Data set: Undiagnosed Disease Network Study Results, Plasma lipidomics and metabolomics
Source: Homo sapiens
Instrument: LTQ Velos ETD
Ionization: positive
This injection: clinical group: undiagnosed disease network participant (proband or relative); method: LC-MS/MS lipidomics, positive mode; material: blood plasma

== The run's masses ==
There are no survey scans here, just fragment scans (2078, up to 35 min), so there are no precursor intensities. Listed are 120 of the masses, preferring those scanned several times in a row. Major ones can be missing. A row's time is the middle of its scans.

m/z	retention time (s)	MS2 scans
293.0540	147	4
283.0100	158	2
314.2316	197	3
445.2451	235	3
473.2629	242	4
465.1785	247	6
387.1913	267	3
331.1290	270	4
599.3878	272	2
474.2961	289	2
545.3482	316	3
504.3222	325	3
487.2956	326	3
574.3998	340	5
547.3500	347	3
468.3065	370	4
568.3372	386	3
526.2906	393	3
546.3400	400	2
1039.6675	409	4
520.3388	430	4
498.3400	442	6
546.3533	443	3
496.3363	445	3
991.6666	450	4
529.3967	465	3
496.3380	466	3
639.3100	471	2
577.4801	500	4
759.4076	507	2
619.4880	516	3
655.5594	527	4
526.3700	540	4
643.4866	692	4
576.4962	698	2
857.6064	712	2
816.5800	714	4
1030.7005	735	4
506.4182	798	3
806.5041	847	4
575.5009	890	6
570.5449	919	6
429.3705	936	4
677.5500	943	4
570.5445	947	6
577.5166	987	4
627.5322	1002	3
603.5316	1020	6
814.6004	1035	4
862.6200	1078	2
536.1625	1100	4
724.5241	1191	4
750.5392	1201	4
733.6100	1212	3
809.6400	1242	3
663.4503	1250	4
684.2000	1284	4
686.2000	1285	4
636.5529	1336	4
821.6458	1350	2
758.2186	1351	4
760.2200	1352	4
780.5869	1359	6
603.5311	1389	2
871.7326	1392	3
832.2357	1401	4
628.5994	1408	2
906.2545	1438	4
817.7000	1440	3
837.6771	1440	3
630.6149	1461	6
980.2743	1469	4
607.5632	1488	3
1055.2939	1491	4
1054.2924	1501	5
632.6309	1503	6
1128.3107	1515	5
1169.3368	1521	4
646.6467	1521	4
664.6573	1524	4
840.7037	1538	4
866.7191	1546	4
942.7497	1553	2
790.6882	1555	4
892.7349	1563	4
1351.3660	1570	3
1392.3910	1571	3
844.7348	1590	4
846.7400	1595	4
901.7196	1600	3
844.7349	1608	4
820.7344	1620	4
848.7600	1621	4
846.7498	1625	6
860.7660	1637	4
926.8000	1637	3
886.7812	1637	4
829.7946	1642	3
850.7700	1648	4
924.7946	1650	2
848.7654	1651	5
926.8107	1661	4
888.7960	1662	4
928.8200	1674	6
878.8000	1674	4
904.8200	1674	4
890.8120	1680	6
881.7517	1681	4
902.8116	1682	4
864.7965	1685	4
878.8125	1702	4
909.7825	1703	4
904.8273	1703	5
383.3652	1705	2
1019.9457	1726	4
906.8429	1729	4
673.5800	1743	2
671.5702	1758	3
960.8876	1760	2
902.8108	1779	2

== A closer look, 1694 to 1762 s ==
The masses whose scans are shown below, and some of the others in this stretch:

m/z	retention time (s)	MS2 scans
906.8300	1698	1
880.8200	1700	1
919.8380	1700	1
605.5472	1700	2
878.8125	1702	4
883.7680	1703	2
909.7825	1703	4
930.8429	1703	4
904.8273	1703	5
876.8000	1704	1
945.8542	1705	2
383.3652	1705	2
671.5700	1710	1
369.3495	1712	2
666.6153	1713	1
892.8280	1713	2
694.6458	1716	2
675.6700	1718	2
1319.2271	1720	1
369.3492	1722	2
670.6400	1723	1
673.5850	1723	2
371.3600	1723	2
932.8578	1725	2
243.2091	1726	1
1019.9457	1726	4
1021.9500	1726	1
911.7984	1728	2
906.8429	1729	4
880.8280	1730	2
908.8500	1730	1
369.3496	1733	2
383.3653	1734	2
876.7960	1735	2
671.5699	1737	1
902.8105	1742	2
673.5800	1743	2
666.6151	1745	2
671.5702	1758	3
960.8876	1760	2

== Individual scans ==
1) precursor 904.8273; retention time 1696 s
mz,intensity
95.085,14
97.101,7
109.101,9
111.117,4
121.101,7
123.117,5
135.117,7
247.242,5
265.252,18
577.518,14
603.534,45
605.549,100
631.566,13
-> Lipid: TG 54:2 (C57H106O6, [M+NH4]+).
Assigned peaks:
95.085 = C7H11+
97.101 = C7H13+
109.101 = C8H13+
111.117 = C8H15+
121.101 = C9H13+
123.117 = C9H15+
135.117 = C10H15+
247.242 = C18H31+
265.252 = C18H33O+
577.518 = C37H69O4+
603.534 = C39H71O4+
605.549 = C39H73O4+
631.566 = C41H75O4+

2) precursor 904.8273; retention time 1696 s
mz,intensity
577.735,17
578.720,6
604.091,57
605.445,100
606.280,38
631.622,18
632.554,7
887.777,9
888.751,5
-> Ion formula probably C57H110NO6+. Much of the strong signal is not assigned to this ion.

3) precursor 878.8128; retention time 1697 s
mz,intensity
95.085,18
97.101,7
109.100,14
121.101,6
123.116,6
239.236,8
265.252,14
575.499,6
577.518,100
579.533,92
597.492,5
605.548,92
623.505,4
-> [M+NH4]+ of TG 52:1, C55H104O6 (rule-based lipid annotation).
Assigned peaks:
95.085 = C7H11+
97.101 = C7H13+
109.100 = C8H13+
121.101 = C9H13+
123.116 = C9H15+
239.236 = C16H31O+
265.252 = C18H33O+
577.518 = C37H69O4+
579.533 = C37H71O4+
605.548 = C39H73O4+

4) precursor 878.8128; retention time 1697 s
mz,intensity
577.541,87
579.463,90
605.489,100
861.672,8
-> The ion is C55H108NO6+. A better scan would help confirm this. Much of the strong signal is not assigned to this ion.

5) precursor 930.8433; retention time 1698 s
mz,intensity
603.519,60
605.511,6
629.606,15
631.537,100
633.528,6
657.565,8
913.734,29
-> The ion is C59H112NO6+. Much of the strong signal is not assigned to this ion.

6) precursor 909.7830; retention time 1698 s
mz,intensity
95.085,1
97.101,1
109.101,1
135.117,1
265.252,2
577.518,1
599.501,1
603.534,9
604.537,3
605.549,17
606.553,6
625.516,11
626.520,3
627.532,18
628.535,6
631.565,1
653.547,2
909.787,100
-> Comes out with scan 1, and together they fit one molecule, C57H106O6, as [M+NH4]+ there and [M+Na]+ here. The ion is then C57H106NaO6+.
Assigned peaks:
95.085 = C7H11+
97.101 = C7H13+
109.101 = C8H13+
135.117 = C10H15+
265.252 = C18H33O+
577.518 = C37H69O4+
603.534 = C39H71O4+
605.549 = C39H73O4+
625.516 = C39H70NaO4+
653.547 = C41H74NaO4+
909.787 = C57H106NaO6+ precursor

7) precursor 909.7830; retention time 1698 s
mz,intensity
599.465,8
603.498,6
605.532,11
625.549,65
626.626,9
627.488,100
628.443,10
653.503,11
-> Elutes with scan 1, and together they fit one molecule, C57H106O6, as [M+NH4]+ there and [M+Na]+ here. The ion is then C57H106NaO6+.

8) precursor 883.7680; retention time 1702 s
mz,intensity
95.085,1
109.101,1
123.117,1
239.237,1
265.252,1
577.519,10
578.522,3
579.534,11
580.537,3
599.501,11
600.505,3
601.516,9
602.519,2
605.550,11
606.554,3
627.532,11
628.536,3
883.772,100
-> Elutes with scan 3, and the two masses fit one molecule, C55H104O6, as [M+NH4]+ there and [M+Na]+ here. The ion is then C55H104NaO6+.
Assigned peaks:
95.085 = C7H11+
109.101 = C8H13+
123.117 = C9H15+
239.237 = C16H31O+
265.252 = C18H33O+
577.519 = C37H69O4+
579.534 = C37H71O4+
599.501 = C37H68NaO4+
605.550 = C39H73O4+
627.532 = C39H72NaO4+
883.772 = C55H104NaO6+ precursor

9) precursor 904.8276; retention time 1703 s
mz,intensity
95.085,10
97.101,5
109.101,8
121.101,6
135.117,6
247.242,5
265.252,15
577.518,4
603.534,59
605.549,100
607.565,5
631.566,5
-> [M+NH4]+ of TG 54:2, C57H106O6 (rule-based lipid annotation).
Assigned peaks:
95.085 = C7H11+
97.101 = C7H13+
109.101 = C8H13+
121.101 = C9H13+
135.117 = C10H15+
247.242 = C18H31+
265.252 = C18H33O+
577.518 = C37H69O4+
603.534 = C39H71O4+
605.549 = C39H73O4+
607.565 = C39H75O4+
631.566 = C41H75O4+

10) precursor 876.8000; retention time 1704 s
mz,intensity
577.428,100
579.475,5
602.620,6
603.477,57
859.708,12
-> Ion formula probably C55H106NO6+. A better scan would help confirm this. Much of the strong signal is not assigned to this ion.

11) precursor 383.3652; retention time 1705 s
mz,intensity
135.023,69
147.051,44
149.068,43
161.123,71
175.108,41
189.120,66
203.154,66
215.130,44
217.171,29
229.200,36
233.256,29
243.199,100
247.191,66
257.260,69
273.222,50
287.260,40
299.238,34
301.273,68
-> The ion is C28H47+. A better scan would help confirm this. Much of the strong signal is not assigned to this ion.

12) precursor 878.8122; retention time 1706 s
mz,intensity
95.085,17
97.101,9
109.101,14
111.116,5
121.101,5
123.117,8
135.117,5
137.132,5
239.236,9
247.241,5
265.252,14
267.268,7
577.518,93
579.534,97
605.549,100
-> Level 3: TG 52:1 | C55H104O6 | [M+NH4]+.
Assigned peaks:
95.085 = C7H11+
97.101 = C7H13+
109.101 = C8H13+
111.116 = C8H15+
121.101 = C9H13+
123.117 = C9H15+
135.117 = C10H15+
137.132 = C10H17+
239.236 = C16H31O+
247.241 = C18H31+
265.252 = C18H33O+
267.268 = C18H35O+
577.518 = C37H69O4+
579.534 = C37H71O4+
605.549 = C39H73O4+

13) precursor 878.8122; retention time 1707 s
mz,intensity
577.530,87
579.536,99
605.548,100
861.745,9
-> Ion C55H108NO6+, likely [M+NH4]+ of C55H104O6; structure open. Estimated probability 1.00.
Assigned peaks:
579.536 = C37H71O4+
605.548 = C39H73O4+

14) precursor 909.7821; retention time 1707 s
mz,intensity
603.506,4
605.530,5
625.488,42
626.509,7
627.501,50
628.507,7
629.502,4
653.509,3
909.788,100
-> Elutes with scan 1, and the two masses fit one molecule, C57H106O6, as [M+NH4]+ there and [M+Na]+ here. The ion is then C57H106NaO6+.

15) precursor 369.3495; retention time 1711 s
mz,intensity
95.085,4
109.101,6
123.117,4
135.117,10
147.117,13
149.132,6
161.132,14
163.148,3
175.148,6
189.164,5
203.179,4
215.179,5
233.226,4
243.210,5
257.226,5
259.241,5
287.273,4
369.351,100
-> The ion is C27H45+. Estimated probability 1.00.
Assigned peaks:
95.085 = C7H11+
109.101 = C8H13+
123.117 = C9H15+
135.117 = C10H15+
147.117 = C11H15+
149.132 = C11H17+
161.132 = C12H17+
163.148 = C12H19+
175.148 = C13H19+
189.164 = C14H21+
203.179 = C15H23+
215.179 = C16H23+
233.226 = C17H29+
243.210 = C18H27+
257.226 = C19H29+
259.241 = C19H31+
287.273 = C21H35+
369.351 = C27H45+ precursor

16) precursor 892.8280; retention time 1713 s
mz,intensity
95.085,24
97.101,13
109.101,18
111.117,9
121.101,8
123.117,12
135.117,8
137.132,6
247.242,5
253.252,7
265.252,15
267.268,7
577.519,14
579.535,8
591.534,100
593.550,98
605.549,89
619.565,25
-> Lipid: TG 53:1 (C56H106O6, [M+NH4]+).
Assigned peaks:
95.085 = C7H11+
97.101 = C7H13+
109.101 = C8H13+
111.117 = C8H15+
121.101 = C9H13+
123.117 = C9H15+
135.117 = C10H15+
137.132 = C10H17+
247.242 = C18H31+
253.252 = C17H33O+
265.252 = C18H33O+
267.268 = C18H35O+
577.519 = C37H69O4+
579.535 = C37H71O4+
591.534 = C38H71O4+
593.550 = C38H73O4+
605.549 = C39H73O4+
619.565 = C40H75O4+

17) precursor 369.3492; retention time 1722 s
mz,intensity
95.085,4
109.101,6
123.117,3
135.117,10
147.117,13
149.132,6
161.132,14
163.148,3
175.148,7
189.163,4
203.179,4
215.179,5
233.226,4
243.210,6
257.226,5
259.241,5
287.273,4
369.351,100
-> The ion is C27H45+. Estimated probability 1.00.
Assigned peaks:
95.085 = C7H11+
109.101 = C8H13+
123.117 = C9H15+
135.117 = C10H15+
147.117 = C11H15+
149.132 = C11H17+
161.132 = C12H17+
163.148 = C12H19+
175.148 = C13H19+
189.163 = C14H21+
203.179 = C15H23+
215.179 = C16H23+
233.226 = C17H29+
243.210 = C18H27+
257.226 = C19H29+
259.241 = C19H31+
287.273 = C21H35+
369.351 = C27H45+ precursor

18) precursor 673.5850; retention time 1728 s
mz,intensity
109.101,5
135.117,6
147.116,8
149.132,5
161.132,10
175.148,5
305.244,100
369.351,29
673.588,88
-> Ion C45H78NaO2+, likely [M+Na]+ of C45H78O2; structure open. Estimated probability 0.97.
Assigned peaks:
109.101 = C8H13+
135.117 = C10H15+
147.116 = C11H15+
149.132 = C11H17+
161.132 = C12H17+
175.148 = C13H19+
305.244 = C18H34NaO2+
369.351 = C27H45+
673.588 = C45H78NaO2+ precursor

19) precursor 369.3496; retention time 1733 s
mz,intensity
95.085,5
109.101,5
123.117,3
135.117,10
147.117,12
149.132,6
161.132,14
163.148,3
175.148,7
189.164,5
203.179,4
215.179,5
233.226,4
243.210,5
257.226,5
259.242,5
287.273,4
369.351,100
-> The ion is C27H45+. Estimated probability 1.00.
Assigned peaks:
95.085 = C7H11+
109.101 = C8H13+
123.117 = C9H15+
135.117 = C10H15+
147.117 = C11H15+
149.132 = C11H17+
161.132 = C12H17+
163.148 = C12H19+
175.148 = C13H19+
189.164 = C14H21+
203.179 = C15H23+
215.179 = C16H23+
233.226 = C17H29+
243.210 = C18H27+
257.226 = C19H29+
259.242 = C19H31+
287.273 = C21H35+
369.351 = C27H45+ precursor

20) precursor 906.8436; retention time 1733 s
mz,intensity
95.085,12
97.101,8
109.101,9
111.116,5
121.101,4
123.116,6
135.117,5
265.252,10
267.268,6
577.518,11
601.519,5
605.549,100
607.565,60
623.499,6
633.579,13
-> Lipid: TG 54:1 (C57H108O6, [M+NH4]+).
Assigned peaks:
95.085 = C7H11+
97.101 = C7H13+
109.101 = C8H13+
111.116 = C8H15+
121.101 = C9H13+
123.116 = C9H15+
135.117 = C10H15+
265.252 = C18H33O+
267.268 = C18H35O+
577.518 = C37H69O4+
605.549 = C39H73O4+
607.565 = C39H75O4+
633.579 = C41H77O4+

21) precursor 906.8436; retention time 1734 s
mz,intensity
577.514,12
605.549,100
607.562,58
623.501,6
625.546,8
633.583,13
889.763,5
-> [M+NH4]+ of TG 54:1, C57H108O6 (rule-based lipid annotation).
Assigned peaks:
605.549 = C39H73O4+
607.562 = C39H75O4+
633.583 = C41H77O4+

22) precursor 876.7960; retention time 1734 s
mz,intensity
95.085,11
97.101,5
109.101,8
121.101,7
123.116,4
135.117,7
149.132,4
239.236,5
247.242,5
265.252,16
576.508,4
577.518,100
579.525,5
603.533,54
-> triacylglycerol; TG 52:2; C55H102O6; [M+NH4]+.
Assigned peaks:
95.085 = C7H11+
97.101 = C7H13+
109.101 = C8H13+
121.101 = C9H13+
123.116 = C9H15+
135.117 = C10H15+
149.132 = C11H17+
239.236 = C16H31O+
247.242 = C18H31+
265.252 = C18H33O+
577.518 = C37H69O4+
603.533 = C39H71O4+

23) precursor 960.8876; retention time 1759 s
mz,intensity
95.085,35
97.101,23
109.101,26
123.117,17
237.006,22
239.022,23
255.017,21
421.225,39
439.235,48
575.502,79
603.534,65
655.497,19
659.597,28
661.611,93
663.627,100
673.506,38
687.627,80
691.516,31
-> The ion is C61H118NO6+. Estimated probability 0.95.
Assigned peaks:
95.085 = C7H11+
97.101 = C7H13+
109.101 = C8H13+
123.117 = C9H15+
575.502 = C37H67O4+
603.534 = C39H71O4+
659.597 = C43H79O4+
661.611 = C43H81O4+
663.627 = C43H83O4+
687.627 = C45H83O4+

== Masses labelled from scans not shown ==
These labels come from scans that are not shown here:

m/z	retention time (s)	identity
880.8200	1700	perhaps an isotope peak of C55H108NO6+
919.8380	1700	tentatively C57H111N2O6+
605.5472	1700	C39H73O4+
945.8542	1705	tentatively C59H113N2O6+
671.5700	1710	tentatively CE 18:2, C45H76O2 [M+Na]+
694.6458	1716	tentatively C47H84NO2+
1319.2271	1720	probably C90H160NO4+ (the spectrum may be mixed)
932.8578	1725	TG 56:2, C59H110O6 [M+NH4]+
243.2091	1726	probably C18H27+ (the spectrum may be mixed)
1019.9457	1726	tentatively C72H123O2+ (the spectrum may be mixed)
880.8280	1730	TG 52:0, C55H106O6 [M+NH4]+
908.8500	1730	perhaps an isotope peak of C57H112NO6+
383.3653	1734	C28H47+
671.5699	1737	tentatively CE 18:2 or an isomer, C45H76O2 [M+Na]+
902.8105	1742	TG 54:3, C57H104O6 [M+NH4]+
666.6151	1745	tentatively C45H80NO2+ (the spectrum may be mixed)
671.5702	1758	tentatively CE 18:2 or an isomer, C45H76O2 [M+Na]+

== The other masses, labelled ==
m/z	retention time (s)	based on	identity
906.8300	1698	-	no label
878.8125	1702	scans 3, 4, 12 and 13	TG 52:1, C55H104O6 [M+NH4]+
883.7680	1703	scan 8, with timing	probably [M+Na]+ of the molecule that gives 878.8125 (TG 52:1)
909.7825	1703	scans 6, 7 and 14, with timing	probably [M+Na]+ of the molecule that gives 904.8273 (TG 54:2)
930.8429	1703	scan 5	probably C59H112NO6+ (the spectrum may be mixed)
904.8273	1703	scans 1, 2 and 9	TG 54:2, C57H106O6 [M+NH4]+
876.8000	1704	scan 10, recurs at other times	tentatively C55H106NO6+ (the spectrum may be mixed) (perhaps background, or a peak's tail)
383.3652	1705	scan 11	probably C28H47+ (the spectrum may be mixed)
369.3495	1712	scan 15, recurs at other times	C27H45+ (perhaps background, or a peak's tail)
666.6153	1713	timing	probably [M+NH4]+ of the molecule that gives 671.5700 (tentatively CE 18:2)
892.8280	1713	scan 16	TG 53:1, C56H106O6 [M+NH4]+
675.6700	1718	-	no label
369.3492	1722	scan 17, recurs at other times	C27H45+ (perhaps background, or a peak's tail)
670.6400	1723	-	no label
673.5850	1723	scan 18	probably C45H78O2 [M+Na]+
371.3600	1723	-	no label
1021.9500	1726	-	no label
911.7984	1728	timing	probably [M+Na]+ of the molecule that gives 906.8429 (TG 54:1)
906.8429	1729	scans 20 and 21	TG 54:1, C57H108O6 [M+NH4]+
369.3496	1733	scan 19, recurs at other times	C27H45+ (perhaps background, or a peak's tail)
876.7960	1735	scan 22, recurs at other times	TG 52:2, C55H102O6 [M+NH4]+ (perhaps background, or a peak's tail)
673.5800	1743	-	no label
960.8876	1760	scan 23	C61H118NO6+

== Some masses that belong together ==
- At 1702 s, 2 masses probably come from one molecule, TG 52:1 (C55H104O6): 878.8125 [M+NH4]+ and 883.7680 [M+Na]+.
- At 1703 s, 2 masses probably come from one molecule, TG 54:2 (C57H106O6): 904.8273 [M+NH4]+ and 909.7825 [M+Na]+.
- At 1710 s, 2 masses probably come from one molecule, tentatively CE 18:2 (C45H76O2): 671.5700 [M+Na]+ and 666.6153 [M+NH4]+.
- At 1729 s, 2 masses probably come from one molecule, TG 54:1 (C57H108O6): 906.8429 [M+NH4]+ and 911.7984 [M+Na]+.